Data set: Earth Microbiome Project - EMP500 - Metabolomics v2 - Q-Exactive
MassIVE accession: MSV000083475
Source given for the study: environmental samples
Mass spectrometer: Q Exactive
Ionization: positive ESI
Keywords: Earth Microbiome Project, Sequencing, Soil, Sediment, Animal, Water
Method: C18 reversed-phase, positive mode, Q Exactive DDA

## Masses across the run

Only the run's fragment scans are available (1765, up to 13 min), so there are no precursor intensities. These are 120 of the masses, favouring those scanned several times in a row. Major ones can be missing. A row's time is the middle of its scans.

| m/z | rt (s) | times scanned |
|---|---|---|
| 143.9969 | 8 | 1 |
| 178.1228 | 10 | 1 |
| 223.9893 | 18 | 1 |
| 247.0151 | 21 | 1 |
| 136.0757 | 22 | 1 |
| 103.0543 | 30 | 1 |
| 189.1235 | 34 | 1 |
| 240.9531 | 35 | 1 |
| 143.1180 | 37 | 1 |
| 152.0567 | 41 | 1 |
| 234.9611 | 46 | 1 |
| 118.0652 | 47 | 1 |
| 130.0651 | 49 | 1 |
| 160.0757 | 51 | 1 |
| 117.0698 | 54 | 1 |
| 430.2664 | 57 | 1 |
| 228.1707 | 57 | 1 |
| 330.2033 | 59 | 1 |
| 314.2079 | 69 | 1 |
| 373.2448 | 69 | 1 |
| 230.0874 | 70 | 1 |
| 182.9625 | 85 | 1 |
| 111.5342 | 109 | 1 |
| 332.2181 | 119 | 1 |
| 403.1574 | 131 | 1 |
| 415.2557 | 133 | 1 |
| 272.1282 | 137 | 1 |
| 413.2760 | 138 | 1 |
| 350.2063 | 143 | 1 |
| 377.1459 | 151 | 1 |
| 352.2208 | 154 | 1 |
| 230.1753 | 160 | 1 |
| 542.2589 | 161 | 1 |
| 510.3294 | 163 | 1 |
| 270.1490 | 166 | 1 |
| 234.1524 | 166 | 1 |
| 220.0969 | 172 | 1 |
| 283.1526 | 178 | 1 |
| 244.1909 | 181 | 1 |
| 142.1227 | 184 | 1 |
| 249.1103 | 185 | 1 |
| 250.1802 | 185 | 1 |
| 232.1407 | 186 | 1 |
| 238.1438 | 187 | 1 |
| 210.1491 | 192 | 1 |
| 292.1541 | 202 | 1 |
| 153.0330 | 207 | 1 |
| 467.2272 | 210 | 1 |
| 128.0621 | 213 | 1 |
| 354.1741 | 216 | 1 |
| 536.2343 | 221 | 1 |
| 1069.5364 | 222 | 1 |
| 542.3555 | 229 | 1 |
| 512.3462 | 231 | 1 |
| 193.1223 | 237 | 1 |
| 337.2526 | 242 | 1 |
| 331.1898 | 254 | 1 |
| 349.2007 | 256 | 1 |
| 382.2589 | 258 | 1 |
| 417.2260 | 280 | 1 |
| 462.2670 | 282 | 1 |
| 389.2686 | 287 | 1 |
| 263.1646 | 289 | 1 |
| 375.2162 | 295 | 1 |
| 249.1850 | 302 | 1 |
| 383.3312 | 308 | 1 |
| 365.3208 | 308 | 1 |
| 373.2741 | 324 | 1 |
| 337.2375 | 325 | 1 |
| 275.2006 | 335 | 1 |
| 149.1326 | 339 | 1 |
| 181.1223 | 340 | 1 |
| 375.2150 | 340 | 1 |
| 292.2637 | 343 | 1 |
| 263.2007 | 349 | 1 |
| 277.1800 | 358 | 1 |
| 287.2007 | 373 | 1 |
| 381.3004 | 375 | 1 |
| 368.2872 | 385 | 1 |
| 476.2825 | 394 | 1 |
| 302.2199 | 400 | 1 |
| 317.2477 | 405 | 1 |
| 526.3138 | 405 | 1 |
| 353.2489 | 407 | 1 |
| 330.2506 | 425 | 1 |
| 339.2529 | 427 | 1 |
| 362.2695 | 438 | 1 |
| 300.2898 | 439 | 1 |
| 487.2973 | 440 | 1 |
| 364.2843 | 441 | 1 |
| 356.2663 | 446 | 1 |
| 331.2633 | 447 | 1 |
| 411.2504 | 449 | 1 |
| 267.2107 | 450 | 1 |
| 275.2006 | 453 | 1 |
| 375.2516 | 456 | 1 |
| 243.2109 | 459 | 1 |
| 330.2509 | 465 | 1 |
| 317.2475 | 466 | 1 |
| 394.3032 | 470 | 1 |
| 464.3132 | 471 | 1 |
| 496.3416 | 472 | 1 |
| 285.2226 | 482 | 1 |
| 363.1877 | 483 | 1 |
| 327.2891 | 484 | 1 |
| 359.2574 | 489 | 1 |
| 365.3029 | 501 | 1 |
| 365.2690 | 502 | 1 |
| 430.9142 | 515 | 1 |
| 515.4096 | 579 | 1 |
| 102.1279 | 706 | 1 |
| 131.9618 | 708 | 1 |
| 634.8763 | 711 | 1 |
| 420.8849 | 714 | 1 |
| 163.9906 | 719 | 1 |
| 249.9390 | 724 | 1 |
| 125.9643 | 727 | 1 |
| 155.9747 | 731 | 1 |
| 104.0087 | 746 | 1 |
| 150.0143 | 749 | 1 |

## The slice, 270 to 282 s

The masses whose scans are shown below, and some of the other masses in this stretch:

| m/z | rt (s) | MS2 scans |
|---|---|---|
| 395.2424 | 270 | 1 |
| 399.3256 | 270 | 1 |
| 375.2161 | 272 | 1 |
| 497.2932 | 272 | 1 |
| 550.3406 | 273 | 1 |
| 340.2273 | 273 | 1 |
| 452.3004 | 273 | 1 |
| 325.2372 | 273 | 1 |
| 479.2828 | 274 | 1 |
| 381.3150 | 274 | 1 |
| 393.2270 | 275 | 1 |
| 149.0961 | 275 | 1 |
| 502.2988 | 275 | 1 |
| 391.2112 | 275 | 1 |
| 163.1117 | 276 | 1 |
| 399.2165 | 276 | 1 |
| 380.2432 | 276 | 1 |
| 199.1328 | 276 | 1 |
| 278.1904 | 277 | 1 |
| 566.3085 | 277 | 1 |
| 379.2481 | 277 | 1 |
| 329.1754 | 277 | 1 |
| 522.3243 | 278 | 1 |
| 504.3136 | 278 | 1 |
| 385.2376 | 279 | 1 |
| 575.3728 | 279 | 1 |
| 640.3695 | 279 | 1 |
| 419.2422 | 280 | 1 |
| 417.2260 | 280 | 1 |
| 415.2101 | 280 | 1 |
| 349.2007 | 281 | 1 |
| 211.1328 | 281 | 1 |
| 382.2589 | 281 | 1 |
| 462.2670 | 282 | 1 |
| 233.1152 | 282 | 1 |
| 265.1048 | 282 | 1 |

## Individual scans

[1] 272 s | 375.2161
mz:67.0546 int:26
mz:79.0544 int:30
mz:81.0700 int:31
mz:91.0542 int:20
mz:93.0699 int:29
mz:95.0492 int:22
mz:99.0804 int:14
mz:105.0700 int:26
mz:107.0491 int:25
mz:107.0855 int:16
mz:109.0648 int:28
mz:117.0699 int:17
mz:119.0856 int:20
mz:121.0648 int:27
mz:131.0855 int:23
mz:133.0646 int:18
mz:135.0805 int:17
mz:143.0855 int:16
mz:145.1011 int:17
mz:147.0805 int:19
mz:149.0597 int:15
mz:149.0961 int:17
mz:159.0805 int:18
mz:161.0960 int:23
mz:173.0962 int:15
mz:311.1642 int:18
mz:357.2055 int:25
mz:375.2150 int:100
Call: Composition C22H31O5+; not identified further.
Assigned peaks:
  m/z 67.0546 C5H7+
  m/z 79.0544 C6H7+
  m/z 81.0700 C6H9+
  m/z 91.0542 C7H7+
  m/z 93.0699 C7H9+
  m/z 95.0492 C6H7O+
  m/z 99.0804 C6H11O+
  m/z 105.0700 C8H9+
  m/z 107.0491 C7H7O+
  m/z 107.0855 C8H11+
  m/z 109.0648 C7H9O+
  m/z 117.0699 C9H9+
  m/z 119.0856 C9H11+
  m/z 121.0648 C8H9O+
  m/z 133.0646 C9H9O+
  m/z 135.0805 C9H11O+
  m/z 143.0855 C11H11+
  m/z 145.1011 C11H13+
  m/z 147.0805 C10H11O+
  m/z 149.0597 C9H9O2+
  m/z 149.0961 C10H13O+
  m/z 159.0805 C11H11O+
  m/z 161.0960 C11H13O+
  m/z 173.0962 C12H13O+
  m/z 311.1642 C20H23O3+
  m/z 357.2055 C22H29O4+ (H2O lost)
  m/z 375.2150 precursor

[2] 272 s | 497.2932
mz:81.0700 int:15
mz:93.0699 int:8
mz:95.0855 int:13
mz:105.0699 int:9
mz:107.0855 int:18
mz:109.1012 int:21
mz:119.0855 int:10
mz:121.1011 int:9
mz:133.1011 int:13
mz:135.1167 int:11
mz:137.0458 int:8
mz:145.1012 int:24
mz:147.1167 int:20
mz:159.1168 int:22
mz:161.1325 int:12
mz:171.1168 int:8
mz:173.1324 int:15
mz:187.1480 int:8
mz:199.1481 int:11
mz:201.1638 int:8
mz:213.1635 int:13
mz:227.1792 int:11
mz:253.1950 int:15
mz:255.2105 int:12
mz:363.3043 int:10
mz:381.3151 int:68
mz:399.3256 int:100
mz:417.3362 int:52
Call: Composition C27H45O6S+; not identified further. Likely class: Steroids and steroid derivatives.
Assigned peaks:
  m/z 81.0700 C6H9+
  m/z 93.0699 C7H9+
  m/z 95.0855 C7H11+
  m/z 105.0699 C8H9+
  m/z 107.0855 C8H11+
  m/z 109.1012 C8H13+
  m/z 119.0855 C9H11+
  m/z 121.1011 C9H13+
  m/z 135.1167 C10H15+
  m/z 145.1012 C11H13+
  m/z 147.1167 C11H15+
  m/z 159.1168 C12H15+
  m/z 161.1325 C12H17+
  m/z 171.1168 C13H15+
  m/z 173.1324 C13H17+
  m/z 187.1480 C14H19+
  m/z 199.1481 C15H19+
  m/z 201.1638 C15H21+
  m/z 213.1635 C16H21+
  m/z 227.1792 C17H23+
  m/z 253.1950 C19H25+
  m/z 255.2105 C19H27+
  m/z 399.3256 C27H43O2+ (H2O4S lost)
  m/z 417.3362 C27H45O3+ (SO3 lost)

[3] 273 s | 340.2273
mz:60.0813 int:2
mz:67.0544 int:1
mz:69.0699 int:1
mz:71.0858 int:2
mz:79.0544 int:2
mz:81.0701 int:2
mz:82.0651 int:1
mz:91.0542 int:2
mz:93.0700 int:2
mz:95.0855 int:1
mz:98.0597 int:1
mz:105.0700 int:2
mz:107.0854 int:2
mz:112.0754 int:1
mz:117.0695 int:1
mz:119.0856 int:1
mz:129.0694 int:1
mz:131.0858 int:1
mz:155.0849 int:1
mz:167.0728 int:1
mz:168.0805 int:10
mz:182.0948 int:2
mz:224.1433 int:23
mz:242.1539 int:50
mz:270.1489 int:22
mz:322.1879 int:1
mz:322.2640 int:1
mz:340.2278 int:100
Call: Tentative composition C22H30NO2+.
Assigned peaks:
  m/z 79.0544 C6H7+
  m/z 105.0700 C8H9+
  m/z 168.0805 C12H10N+
  m/z 224.1433 C16H18N+
  m/z 242.1539 C16H20NO+ (C6H10O lost)
  m/z 270.1489 C17H20NO2+ (C5H10 lost)
  m/z 340.2278 precursor

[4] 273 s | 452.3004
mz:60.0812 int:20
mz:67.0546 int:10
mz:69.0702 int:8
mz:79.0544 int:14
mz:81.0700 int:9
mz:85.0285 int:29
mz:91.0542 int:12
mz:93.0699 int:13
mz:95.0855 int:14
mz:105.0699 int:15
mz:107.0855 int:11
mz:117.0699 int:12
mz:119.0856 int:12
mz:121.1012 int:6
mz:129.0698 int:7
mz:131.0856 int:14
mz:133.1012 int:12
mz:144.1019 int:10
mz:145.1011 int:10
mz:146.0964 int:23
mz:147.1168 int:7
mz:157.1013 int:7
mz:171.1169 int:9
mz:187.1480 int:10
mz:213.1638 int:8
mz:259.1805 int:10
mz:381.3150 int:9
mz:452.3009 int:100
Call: [M+H]+ of CAR 18:4;O2, C25H41NO6 (rule-based lipid annotation).
Assigned peaks:
  m/z 60.0812 C3H10N+
  m/z 67.0546 C5H7+
  m/z 69.0702 C5H9+
  m/z 79.0544 C6H7+
  m/z 81.0700 C6H9+
  m/z 85.0285 C4H5O2+
  m/z 91.0542 C7H7+
  m/z 93.0699 C7H9+
  m/z 95.0855 C7H11+
  m/z 105.0699 C8H9+
  m/z 107.0855 C8H11+
  m/z 117.0699 C9H9+
  m/z 119.0856 C9H11+
  m/z 121.1012 C9H13+
  m/z 129.0698 C10H9+
  m/z 144.1019 C7H14NO2+
  m/z 145.1011 C11H13+
  m/z 146.0964 C10H12N+
  m/z 147.1168 C11H15+
  m/z 157.1013 C12H13+
  m/z 171.1169 C13H15+
  m/z 187.1480 C14H19+
  m/z 213.1638 C16H21+
  m/z 452.3009 precursor

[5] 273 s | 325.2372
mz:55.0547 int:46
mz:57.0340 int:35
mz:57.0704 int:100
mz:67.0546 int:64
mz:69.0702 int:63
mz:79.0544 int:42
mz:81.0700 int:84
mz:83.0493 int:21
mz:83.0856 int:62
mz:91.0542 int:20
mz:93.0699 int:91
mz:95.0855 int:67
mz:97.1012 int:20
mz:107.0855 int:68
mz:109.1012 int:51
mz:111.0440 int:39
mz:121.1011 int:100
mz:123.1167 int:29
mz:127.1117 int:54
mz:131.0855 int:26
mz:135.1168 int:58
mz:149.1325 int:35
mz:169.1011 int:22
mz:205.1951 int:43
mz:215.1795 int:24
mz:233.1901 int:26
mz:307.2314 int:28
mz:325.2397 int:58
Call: Level 3: related to MG 18:3, with -C2H4 (-28.0313 Da). That gives C19H32O4 ([M+H]+). The formula is firmer than the structure.
Assigned peaks:
  m/z 55.0547 C4H7+
  m/z 57.0340 C3H5O+
  m/z 57.0704 C4H9+
  m/z 67.0546 C5H7+
  m/z 69.0702 C5H9+
  m/z 79.0544 C6H7+
  m/z 81.0700 C6H9+
  m/z 83.0493 C5H7O+
  m/z 83.0856 C6H11+
  m/z 91.0542 C7H7+
  m/z 93.0699 C7H9+
  m/z 95.0855 C7H11+
  m/z 97.1012 C7H13+
  m/z 107.0855 C8H11+
  m/z 109.1012 C8H13+
  m/z 121.1011 C9H13+
  m/z 123.1167 C9H15+
  m/z 135.1168 C10H15+
  m/z 149.1325 C11H17+
  m/z 205.1951 C15H25+
  m/z 215.1795 C16H23+
  m/z 233.1901 C16H25O+ (C3H8O3 lost)
  m/z 325.2397 precursor

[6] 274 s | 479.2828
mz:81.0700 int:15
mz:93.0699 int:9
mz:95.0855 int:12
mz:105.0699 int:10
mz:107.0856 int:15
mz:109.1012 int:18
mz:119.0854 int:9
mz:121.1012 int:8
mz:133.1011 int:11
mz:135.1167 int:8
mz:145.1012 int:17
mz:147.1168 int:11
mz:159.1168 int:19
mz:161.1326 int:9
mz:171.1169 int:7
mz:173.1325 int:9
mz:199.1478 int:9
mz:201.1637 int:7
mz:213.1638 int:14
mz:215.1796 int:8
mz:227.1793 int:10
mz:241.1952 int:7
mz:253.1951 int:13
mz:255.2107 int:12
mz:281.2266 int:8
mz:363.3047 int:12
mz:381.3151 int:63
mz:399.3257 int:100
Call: Composition C27H43O5S+; not identified further. Likely class: Steroids and steroid derivatives.
Assigned peaks:
  m/z 81.0700 C6H9+
  m/z 93.0699 C7H9+
  m/z 95.0855 C7H11+
  m/z 105.0699 C8H9+
  m/z 107.0856 C8H11+
  m/z 109.1012 C8H13+
  m/z 119.0854 C9H11+
  m/z 121.1012 C9H13+
  m/z 135.1167 C10H15+
  m/z 145.1012 C11H13+
  m/z 147.1168 C11H15+
  m/z 159.1168 C12H15+
  m/z 161.1326 C12H17+
  m/z 171.1169 C13H15+
  m/z 173.1325 C13H17+
  m/z 199.1478 C15H19+
  m/z 201.1637 C15H21+
  m/z 213.1638 C16H21+
  m/z 215.1796 C16H23+
  m/z 227.1793 C17H23+
  m/z 241.1952 C18H25+
  m/z 253.1951 C19H25+
  m/z 255.2107 C19H27+
  m/z 281.2266 C21H29+
  m/z 381.3151 C27H41O+ (H2O4S lost)
  m/z 399.3257 C27H43O2+ (SO3 lost)

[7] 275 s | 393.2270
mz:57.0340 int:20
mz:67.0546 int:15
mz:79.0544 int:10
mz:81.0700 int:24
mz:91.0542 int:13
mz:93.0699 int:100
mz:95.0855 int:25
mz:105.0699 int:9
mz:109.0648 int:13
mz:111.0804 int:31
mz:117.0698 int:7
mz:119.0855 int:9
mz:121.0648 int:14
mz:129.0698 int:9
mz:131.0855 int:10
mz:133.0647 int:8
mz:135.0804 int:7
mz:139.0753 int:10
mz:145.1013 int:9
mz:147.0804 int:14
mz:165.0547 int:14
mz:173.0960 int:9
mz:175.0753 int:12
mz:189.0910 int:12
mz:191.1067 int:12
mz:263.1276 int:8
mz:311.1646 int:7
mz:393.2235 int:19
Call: Composition C22H33O6+; not identified further.
Assigned peaks:
  m/z 57.0340 C3H5O+
  m/z 67.0546 C5H7+
  m/z 79.0544 C6H7+
  m/z 81.0700 C6H9+
  m/z 91.0542 C7H7+
  m/z 93.0699 C7H9+
  m/z 95.0855 C7H11+
  m/z 105.0699 C8H9+
  m/z 109.0648 C7H9O+
  m/z 111.0804 C7H11O+
  m/z 117.0698 C9H9+
  m/z 119.0855 C9H11+
  m/z 121.0648 C8H9O+
  m/z 129.0698 C10H9+
  m/z 133.0647 C9H9O+
  m/z 135.0804 C9H11O+
  m/z 139.0753 C8H11O2+
  m/z 145.1013 C11H13+
  m/z 147.0804 C10H11O+
  m/z 165.0547 C9H9O3+
  m/z 173.0960 C12H13O+
  m/z 175.0753 C11H11O2+
  m/z 189.0910 C12H13O2+
  m/z 191.1067 C12H15O2+
  m/z 263.1276 C15H19O4+
  m/z 311.1646 C20H23O3+
  m/z 393.2235 precursor

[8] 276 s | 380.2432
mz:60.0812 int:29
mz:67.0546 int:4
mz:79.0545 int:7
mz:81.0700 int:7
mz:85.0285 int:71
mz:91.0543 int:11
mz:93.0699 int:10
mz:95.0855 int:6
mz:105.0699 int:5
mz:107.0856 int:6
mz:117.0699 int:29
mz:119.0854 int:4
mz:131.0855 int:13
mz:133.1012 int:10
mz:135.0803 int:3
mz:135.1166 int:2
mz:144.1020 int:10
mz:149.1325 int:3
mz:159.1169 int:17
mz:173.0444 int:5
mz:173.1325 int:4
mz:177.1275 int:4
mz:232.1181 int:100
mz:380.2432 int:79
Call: Fragments are those of a acylcarnitine. Mass fits CAR 14:4;O, C21H33NO5, as [M+H]+.
Assigned peaks:
  m/z 60.0812 C3H10N+
  m/z 67.0546 C5H7+
  m/z 79.0545 C6H7+
  m/z 81.0700 C6H9+
  m/z 85.0285 C4H5O2+
  m/z 91.0543 C7H7+
  m/z 93.0699 C7H9+
  m/z 95.0855 C7H11+
  m/z 105.0699 C8H9+
  m/z 107.0856 C8H11+
  m/z 117.0699 C9H9+
  m/z 144.1020 C7H14NO2+
  m/z 159.1169 C12H15+
  m/z 173.0444 C7H9O5+
  m/z 177.1275 C12H17O+
  m/z 232.1181 C10H18NO5+
  m/z 380.2432 precursor

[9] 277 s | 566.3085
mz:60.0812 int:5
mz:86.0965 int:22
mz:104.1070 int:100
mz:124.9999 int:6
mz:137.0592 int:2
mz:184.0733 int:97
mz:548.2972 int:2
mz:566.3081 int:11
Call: Tentative composition C26H49NO10P+.
Assigned peaks:
  m/z 60.0812 C3H10N+
  m/z 86.0965 C5H12N+
  m/z 104.1070 C5H14NO+
  m/z 124.9999 C2H6O4P+
  m/z 184.0733 C5H15NO4P+
  m/z 566.3081 precursor

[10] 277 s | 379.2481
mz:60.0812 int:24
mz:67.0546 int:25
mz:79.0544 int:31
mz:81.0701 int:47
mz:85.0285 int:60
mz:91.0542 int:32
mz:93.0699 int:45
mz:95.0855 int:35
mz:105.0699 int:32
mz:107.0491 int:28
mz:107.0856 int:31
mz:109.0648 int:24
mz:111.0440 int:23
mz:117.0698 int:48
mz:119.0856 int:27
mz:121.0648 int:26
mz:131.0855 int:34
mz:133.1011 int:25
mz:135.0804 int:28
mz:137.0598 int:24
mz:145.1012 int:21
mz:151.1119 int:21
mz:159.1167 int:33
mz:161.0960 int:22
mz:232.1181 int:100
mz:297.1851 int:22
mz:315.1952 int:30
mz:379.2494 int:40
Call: Likely formula C22H34O5 ([M+H]+, ion C22H35O5+).
Assigned peaks:
  m/z 67.0546 C5H7+
  m/z 79.0544 C6H7+
  m/z 81.0701 C6H9+
  m/z 85.0285 C4H5O2+
  m/z 91.0542 C7H7+
  m/z 93.0699 C7H9+
  m/z 95.0855 C7H11+
  m/z 105.0699 C8H9+
  m/z 107.0491 C7H7O+
  m/z 107.0856 C8H11+
  m/z 109.0648 C7H9O+
  m/z 111.0440 C6H7O2+
  m/z 117.0698 C9H9+
  m/z 119.0856 C9H11+
  m/z 121.0648 C8H9O+
  m/z 135.0804 C9H11O+
  m/z 137.0598 C8H9O2+
  m/z 145.1012 C11H13+
  m/z 151.1119 C10H15O+
  m/z 159.1167 C12H15+
  m/z 161.0960 C11H13O+
  m/z 297.1851 C20H25O2+
  m/z 315.1952 C20H27O3+
  m/z 379.2494 precursor

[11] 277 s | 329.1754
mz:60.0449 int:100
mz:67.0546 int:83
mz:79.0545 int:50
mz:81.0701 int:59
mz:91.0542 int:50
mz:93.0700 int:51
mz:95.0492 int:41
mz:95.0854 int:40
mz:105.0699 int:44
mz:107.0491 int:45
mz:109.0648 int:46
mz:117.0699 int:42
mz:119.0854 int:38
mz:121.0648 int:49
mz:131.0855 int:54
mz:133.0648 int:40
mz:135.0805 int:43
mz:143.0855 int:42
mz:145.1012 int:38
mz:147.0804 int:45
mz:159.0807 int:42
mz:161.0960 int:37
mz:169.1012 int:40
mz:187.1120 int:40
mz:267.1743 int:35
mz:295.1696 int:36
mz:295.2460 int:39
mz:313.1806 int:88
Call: Tentative composition C20H25O4+.
Assigned peaks:
  m/z 67.0546 C5H7+
  m/z 79.0545 C6H7+
  m/z 81.0701 C6H9+
  m/z 91.0542 C7H7+
  m/z 93.0700 C7H9+
  m/z 95.0492 C6H7O+
  m/z 95.0854 C7H11+
  m/z 105.0699 C8H9+
  m/z 107.0491 C7H7O+
  m/z 109.0648 C7H9O+
  m/z 117.0699 C9H9+
  m/z 119.0854 C9H11+
  m/z 121.0648 C8H9O+
  m/z 133.0648 C9H9O+
  m/z 135.0805 C9H11O+
  m/z 143.0855 C11H11+
  m/z 145.1012 C11H13+
  m/z 147.0804 C10H11O+
  m/z 159.0807 C11H11O+
  m/z 161.0960 C11H13O+
  m/z 169.1012 C13H13+
  m/z 187.1120 C13H15O+
  m/z 267.1743 C19H23O+ (CH2O3 lost)

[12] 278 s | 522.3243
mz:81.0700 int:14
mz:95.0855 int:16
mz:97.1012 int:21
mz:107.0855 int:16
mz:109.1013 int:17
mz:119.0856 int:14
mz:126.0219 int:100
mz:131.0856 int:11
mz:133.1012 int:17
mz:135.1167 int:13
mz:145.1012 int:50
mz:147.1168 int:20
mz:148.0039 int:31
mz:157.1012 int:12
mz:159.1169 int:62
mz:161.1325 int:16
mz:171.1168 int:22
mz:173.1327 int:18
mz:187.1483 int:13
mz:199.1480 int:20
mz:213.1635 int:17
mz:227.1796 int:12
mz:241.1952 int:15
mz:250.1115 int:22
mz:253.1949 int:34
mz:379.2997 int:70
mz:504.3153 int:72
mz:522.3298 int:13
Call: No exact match. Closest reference: Taurocholic acid, CC(CCC(=O)NCCS(=O)(=O)O)C1CCC2C3C(O)CC4CC(O)CCC4(C)C3CC(O)C12C ([M+H-2H2O]+ 480.2778), shifted by +42.0470 (+C3H6). Ion formula C29H48NO5S+. The link is tentative.
Assigned peaks:
  m/z 81.0700 C6H9+
  m/z 95.0855 C7H11+
  m/z 107.0855 C8H11+
  m/z 109.1013 C8H13+
  m/z 119.0856 C9H11+
  m/z 126.0219 C2H8NO3S+
  m/z 145.1012 C11H13+
  m/z 147.1168 C11H15+
  m/z 157.1012 C12H13+
  m/z 159.1169 C12H15+
  m/z 161.1325 C12H17+
  m/z 171.1168 C13H15+
  m/z 173.1327 C13H17+
  m/z 187.1483 C14H19+
  m/z 199.1480 C15H19+
  m/z 213.1635 C16H21+
  m/z 227.1796 C17H23+
  m/z 241.1952 C18H25+
  m/z 250.1115 C10H20NO4S+
  m/z 253.1949 C19H25+
  m/z 379.2997 C27H39O+
  m/z 504.3153 C29H46NO4S+ (H2O lost)
  m/z 522.3298 precursor

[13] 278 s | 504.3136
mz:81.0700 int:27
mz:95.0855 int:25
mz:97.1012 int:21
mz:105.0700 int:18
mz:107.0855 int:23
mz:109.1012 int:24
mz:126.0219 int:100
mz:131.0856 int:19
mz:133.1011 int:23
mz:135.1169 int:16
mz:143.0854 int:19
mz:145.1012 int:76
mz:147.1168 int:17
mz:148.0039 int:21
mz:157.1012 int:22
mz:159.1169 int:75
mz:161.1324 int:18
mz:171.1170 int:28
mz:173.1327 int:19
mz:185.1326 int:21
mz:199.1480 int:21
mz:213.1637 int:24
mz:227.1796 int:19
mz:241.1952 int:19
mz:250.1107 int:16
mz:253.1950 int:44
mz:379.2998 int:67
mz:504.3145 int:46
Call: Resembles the [M+H]+ spectrum of FA 22:6 amide of taurine (m/z 436.2516); the precursor differs by +C5H8. That gives C29H45NO4S ([M+H]+). Treat the relationship as a lead only.
Assigned peaks:
  m/z 95.0855 C7H11+
  m/z 105.0700 C8H9+
  m/z 107.0855 C8H11+
  m/z 109.1012 C8H13+
  m/z 126.0219 C2H8NO3S+
  m/z 135.1169 C10H15+
  m/z 143.0854 C11H11+
  m/z 145.1012 C11H13+
  m/z 147.1168 C11H15+
  m/z 157.1012 C12H13+
  m/z 159.1169 C12H15+
  m/z 161.1324 C12H17+
  m/z 171.1170 C13H15+
  m/z 173.1327 C13H17+
  m/z 185.1326 C14H17+
  m/z 199.1480 C15H19+
  m/z 213.1637 C16H21+
  m/z 227.1796 C17H23+
  m/z 241.1952 C18H25+
  m/z 253.1950 C19H25+
  m/z 379.2998 C27H39O+
  m/z 504.3145 precursor

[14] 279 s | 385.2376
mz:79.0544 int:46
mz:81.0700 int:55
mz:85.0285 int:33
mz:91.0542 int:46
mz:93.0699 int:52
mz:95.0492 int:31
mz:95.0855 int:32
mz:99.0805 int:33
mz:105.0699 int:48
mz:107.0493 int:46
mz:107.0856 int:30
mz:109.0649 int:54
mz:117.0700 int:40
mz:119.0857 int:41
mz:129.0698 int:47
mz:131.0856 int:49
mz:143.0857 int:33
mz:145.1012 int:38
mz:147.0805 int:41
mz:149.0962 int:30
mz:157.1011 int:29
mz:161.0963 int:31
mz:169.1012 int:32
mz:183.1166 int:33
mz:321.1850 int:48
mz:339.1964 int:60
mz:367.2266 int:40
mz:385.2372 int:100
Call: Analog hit: Canrenoic acid | CC12CCC(=O)C=C1C=CC1C2CCC2(C)C1CCC2(O)CCC(=O)O | [M+H]+ | delta +26.0157 | +C2H2. Likely C24H32O4, observed as [M+H]+. The formula is firmer than the structure.
Assigned peaks:
  m/z 79.0544 C6H7+
  m/z 81.0700 C6H9+
  m/z 91.0542 C7H7+
  m/z 93.0699 C7H9+
  m/z 95.0492 C6H7O+
  m/z 95.0855 C7H11+
  m/z 105.0699 C8H9+
  m/z 107.0493 C7H7O+
  m/z 107.0856 C8H11+
  m/z 109.0649 C7H9O+
  m/z 117.0700 C9H9+
  m/z 119.0857 C9H11+
  m/z 129.0698 C10H9+
  m/z 143.0857 C11H11+
  m/z 145.1012 C11H13+
  m/z 147.0805 C10H11O+
  m/z 149.0962 C10H13O+
  m/z 157.1011 C12H13+
  m/z 161.0963 C11H13O+
  m/z 169.1012 C13H13+
  m/z 183.1166 C14H15+
  m/z 385.2372 precursor

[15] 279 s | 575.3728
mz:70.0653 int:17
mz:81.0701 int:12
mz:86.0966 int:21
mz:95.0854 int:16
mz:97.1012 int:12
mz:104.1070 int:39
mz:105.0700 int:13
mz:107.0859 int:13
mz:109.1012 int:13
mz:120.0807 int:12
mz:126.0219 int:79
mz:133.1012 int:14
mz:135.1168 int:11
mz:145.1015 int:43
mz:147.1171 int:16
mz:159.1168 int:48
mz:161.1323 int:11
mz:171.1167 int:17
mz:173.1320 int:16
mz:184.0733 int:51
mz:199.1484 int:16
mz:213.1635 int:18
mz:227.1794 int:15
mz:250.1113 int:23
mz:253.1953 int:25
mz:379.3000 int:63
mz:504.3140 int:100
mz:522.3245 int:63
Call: Ion C29H55N2O7S+; neutral C29H51NO7S, RDBE 5; structure open.
Assigned peaks:
  m/z 70.0653 C4H8N+
  m/z 81.0701 C6H9+
  m/z 86.0966 C5H12N+
  m/z 95.0854 C7H11+
  m/z 97.1012 C7H13+
  m/z 104.1070 C5H14NO+
  m/z 105.0700 C8H9+
  m/z 107.0859 C8H11+
  m/z 109.1012 C8H13+
  m/z 120.0807 C8H10N+
  m/z 126.0219 C2H8NO3S+
  m/z 135.1168 C10H15+
  m/z 145.1015 C11H13+
  m/z 147.1171 C11H15+
  m/z 159.1168 C12H15+
  m/z 161.1323 C12H17+
  m/z 171.1167 C13H15+
  m/z 173.1320 C13H17+
  m/z 199.1484 C15H19+
  m/z 213.1635 C16H21+
  m/z 227.1794 C17H23+
  m/z 250.1113 C10H20NO4S+
  m/z 253.1953 C19H25+
  m/z 504.3140 C29H46NO4S+
  m/z 522.3245 C29H48NO5S+ (2 H2O + NH3 lost)

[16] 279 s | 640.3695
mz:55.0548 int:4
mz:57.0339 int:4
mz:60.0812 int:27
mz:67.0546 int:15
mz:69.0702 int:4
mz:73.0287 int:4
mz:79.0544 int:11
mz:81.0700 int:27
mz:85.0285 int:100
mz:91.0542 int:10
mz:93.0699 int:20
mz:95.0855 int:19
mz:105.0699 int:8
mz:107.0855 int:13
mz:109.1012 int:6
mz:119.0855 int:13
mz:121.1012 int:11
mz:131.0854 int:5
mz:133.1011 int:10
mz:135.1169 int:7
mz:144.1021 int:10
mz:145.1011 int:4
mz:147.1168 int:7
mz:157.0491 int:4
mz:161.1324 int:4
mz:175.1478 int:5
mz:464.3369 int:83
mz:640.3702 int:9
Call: Likely formula C33H53NO11 ([M+H]+, ion C33H54NO11+).
Assigned peaks:
  m/z 60.0812 C3H10N+
  m/z 67.0546 C5H7+
  m/z 69.0702 C5H9+
  m/z 79.0544 C6H7+
  m/z 81.0700 C6H9+
  m/z 85.0285 C4H5O2+
  m/z 91.0542 C7H7+
  m/z 93.0699 C7H9+
  m/z 95.0855 C7H11+
  m/z 105.0699 C8H9+
  m/z 107.0855 C8H11+
  m/z 109.1012 C8H13+
  m/z 119.0855 C9H11+
  m/z 121.1012 C9H13+
  m/z 135.1169 C10H15+
  m/z 144.1021 C7H14NO2+
  m/z 145.1011 C11H13+
  m/z 147.1168 C11H15+
  m/z 157.0491 C7H9O4+
  m/z 175.1478 C13H19+
  m/z 464.3369 C27H46NO5+
  m/z 640.3702 precursor
Possible structures for C33H53NO11 [M+H]+ (probability):
  C[N+](C)(C)CC(CC(=O)[O-])OC(=O)CCCC=CCC=CCC=CCC=CCCCCCOC1OC(C(=O)O)C(O)C(O)C1O (in silico), p=14%
  something else, p=86%

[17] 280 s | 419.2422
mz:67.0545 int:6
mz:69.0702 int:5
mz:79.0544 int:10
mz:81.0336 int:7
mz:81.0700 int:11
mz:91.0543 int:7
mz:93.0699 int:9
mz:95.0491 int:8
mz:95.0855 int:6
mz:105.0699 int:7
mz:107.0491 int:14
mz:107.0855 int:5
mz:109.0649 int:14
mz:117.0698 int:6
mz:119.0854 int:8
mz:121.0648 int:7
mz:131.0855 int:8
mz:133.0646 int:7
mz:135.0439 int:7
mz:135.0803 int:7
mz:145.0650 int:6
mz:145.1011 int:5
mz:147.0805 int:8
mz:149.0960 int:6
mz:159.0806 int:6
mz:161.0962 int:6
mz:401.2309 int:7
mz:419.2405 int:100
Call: Composition C24H35O6+; not identified further.
Assigned peaks:
  m/z 67.0545 C5H7+
  m/z 69.0702 C5H9+
  m/z 79.0544 C6H7+
  m/z 81.0336 C5H5O+
  m/z 81.0700 C6H9+
  m/z 91.0543 C7H7+
  m/z 93.0699 C7H9+
  m/z 95.0491 C6H7O+
  m/z 95.0855 C7H11+
  m/z 105.0699 C8H9+
  m/z 107.0491 C7H7O+
  m/z 107.0855 C8H11+
  m/z 109.0649 C7H9O+
  m/z 117.0698 C9H9+
  m/z 119.0854 C9H11+
  m/z 121.0648 C8H9O+
  m/z 133.0646 C9H9O+
  m/z 135.0439 C8H7O2+
  m/z 135.0803 C9H11O+
  m/z 145.0650 C10H9O+
  m/z 145.1011 C11H13+
  m/z 147.0805 C10H11O+
  m/z 149.0960 C10H13O+
  m/z 159.0806 C11H11O+
  m/z 161.0962 C11H13O+
  m/z 401.2309 C24H33O5+ (H2O lost)
  m/z 419.2405 precursor

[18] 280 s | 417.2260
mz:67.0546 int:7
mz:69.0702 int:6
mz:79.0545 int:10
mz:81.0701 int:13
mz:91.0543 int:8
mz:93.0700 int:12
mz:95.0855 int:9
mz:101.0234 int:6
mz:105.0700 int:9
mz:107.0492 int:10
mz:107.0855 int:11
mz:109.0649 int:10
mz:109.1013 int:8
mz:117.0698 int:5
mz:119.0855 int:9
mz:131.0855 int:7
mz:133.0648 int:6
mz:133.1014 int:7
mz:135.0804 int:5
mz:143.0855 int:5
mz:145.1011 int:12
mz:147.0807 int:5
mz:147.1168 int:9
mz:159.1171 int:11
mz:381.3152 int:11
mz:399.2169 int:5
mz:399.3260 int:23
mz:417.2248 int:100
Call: Likely formula C22H34O6 ([M+Na]+, ion C22H34NaO6+).
Assigned peaks:
  m/z 67.0546 C5H7+
  m/z 69.0702 C5H9+
  m/z 79.0545 C6H7+
  m/z 81.0701 C6H9+
  m/z 91.0543 C7H7+
  m/z 93.0700 C7H9+
  m/z 95.0855 C7H11+
  m/z 101.0234 C4H5O3+
  m/z 105.0700 C8H9+
  m/z 107.0492 C7H7O+
  m/z 107.0855 C8H11+
  m/z 109.0649 C7H9O+
  m/z 109.1013 C8H13+
  m/z 117.0698 C9H9+
  m/z 119.0855 C9H11+
  m/z 133.0648 C9H9O+
  m/z 135.0804 C9H11O+
  m/z 143.0855 C11H11+
  m/z 145.1011 C11H13+
  m/z 147.0807 C10H11O+
  m/z 147.1168 C11H15+
  m/z 159.1171 C12H15+
  m/z 417.2248 precursor

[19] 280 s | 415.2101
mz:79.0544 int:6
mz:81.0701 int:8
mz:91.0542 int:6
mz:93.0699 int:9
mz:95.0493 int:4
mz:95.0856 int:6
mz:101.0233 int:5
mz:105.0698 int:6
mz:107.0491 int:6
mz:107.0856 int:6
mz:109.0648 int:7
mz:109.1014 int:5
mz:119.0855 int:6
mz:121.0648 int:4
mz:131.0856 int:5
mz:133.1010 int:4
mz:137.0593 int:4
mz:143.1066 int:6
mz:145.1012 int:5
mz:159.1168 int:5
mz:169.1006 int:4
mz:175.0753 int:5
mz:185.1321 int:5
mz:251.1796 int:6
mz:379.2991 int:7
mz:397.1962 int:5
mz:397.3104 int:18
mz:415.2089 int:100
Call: Fragments with one fitting formula: 169.1006 C13H13+, 159.1168 C12H15+, 145.1012 C11H13+, 143.1066 C8H15O2+, 121.0648 C8H9O+, 119.0855 C9H11+, 109.1014 C8H13+, 109.0648 C7H9O+, 107.0856 C8H11+, 107.0491 C7H7O+, 105.0698 C8H9+, 101.0233 C4H5O3+, 95.0856 C7H11+, 95.0493 C6H7O+, 93.0699 C7H9+, 91.0542 C7H7+, 81.0701 C6H9+, 79.0544 C6H7+. Possible markers: 91.0542 (benzyl or tropylium). Formula: undetermined. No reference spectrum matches.

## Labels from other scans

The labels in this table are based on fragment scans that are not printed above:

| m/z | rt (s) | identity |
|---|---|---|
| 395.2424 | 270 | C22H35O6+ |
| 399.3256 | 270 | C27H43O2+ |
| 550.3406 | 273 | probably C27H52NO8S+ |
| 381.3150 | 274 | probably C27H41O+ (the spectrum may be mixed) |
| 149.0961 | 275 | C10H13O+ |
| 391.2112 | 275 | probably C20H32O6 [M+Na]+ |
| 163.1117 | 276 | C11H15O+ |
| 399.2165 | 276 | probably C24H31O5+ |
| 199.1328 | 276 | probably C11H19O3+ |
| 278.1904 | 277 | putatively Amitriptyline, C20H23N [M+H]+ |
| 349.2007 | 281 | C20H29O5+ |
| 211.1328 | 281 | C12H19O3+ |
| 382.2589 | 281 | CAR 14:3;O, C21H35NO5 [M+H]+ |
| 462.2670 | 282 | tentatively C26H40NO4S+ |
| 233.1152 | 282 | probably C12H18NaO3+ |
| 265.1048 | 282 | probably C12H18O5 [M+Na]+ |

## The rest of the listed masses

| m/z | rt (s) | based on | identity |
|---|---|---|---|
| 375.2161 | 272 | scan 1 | C22H31O5+ |
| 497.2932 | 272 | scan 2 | C27H45O6S+ |
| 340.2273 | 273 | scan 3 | tentatively C22H30NO2+ |
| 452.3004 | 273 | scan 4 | CAR 18:4;O2, C25H41NO6 [M+H]+ |
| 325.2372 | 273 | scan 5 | probably C19H32O4 [M+H]+ |
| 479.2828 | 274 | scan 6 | C27H43O5S+ |
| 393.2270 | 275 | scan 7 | C22H33O6+ |
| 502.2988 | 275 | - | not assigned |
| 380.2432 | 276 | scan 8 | CAR 14:4;O, C21H33NO5 [M+H]+ |
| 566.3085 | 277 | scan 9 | tentatively C26H49NO10P+ |
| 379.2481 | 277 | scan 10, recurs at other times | probably C22H34O5 [M+H]+ (perhaps background, or a peak's tail) |
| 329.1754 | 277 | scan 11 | tentatively C20H25O4+ |
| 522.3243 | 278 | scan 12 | C29H48NO5S+ |
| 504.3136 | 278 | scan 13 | probably C29H45NO4S [M+H]+ |
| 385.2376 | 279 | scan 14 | probably C24H32O4 [M+H]+ |
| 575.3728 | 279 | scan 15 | C29H55N2O7S+ |
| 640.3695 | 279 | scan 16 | probably C33H53NO11 [M+H]+ |
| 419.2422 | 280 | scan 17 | C24H35O6+ |
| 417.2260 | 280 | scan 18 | probably C22H34O6 [M+Na]+ |
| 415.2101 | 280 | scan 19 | not assigned |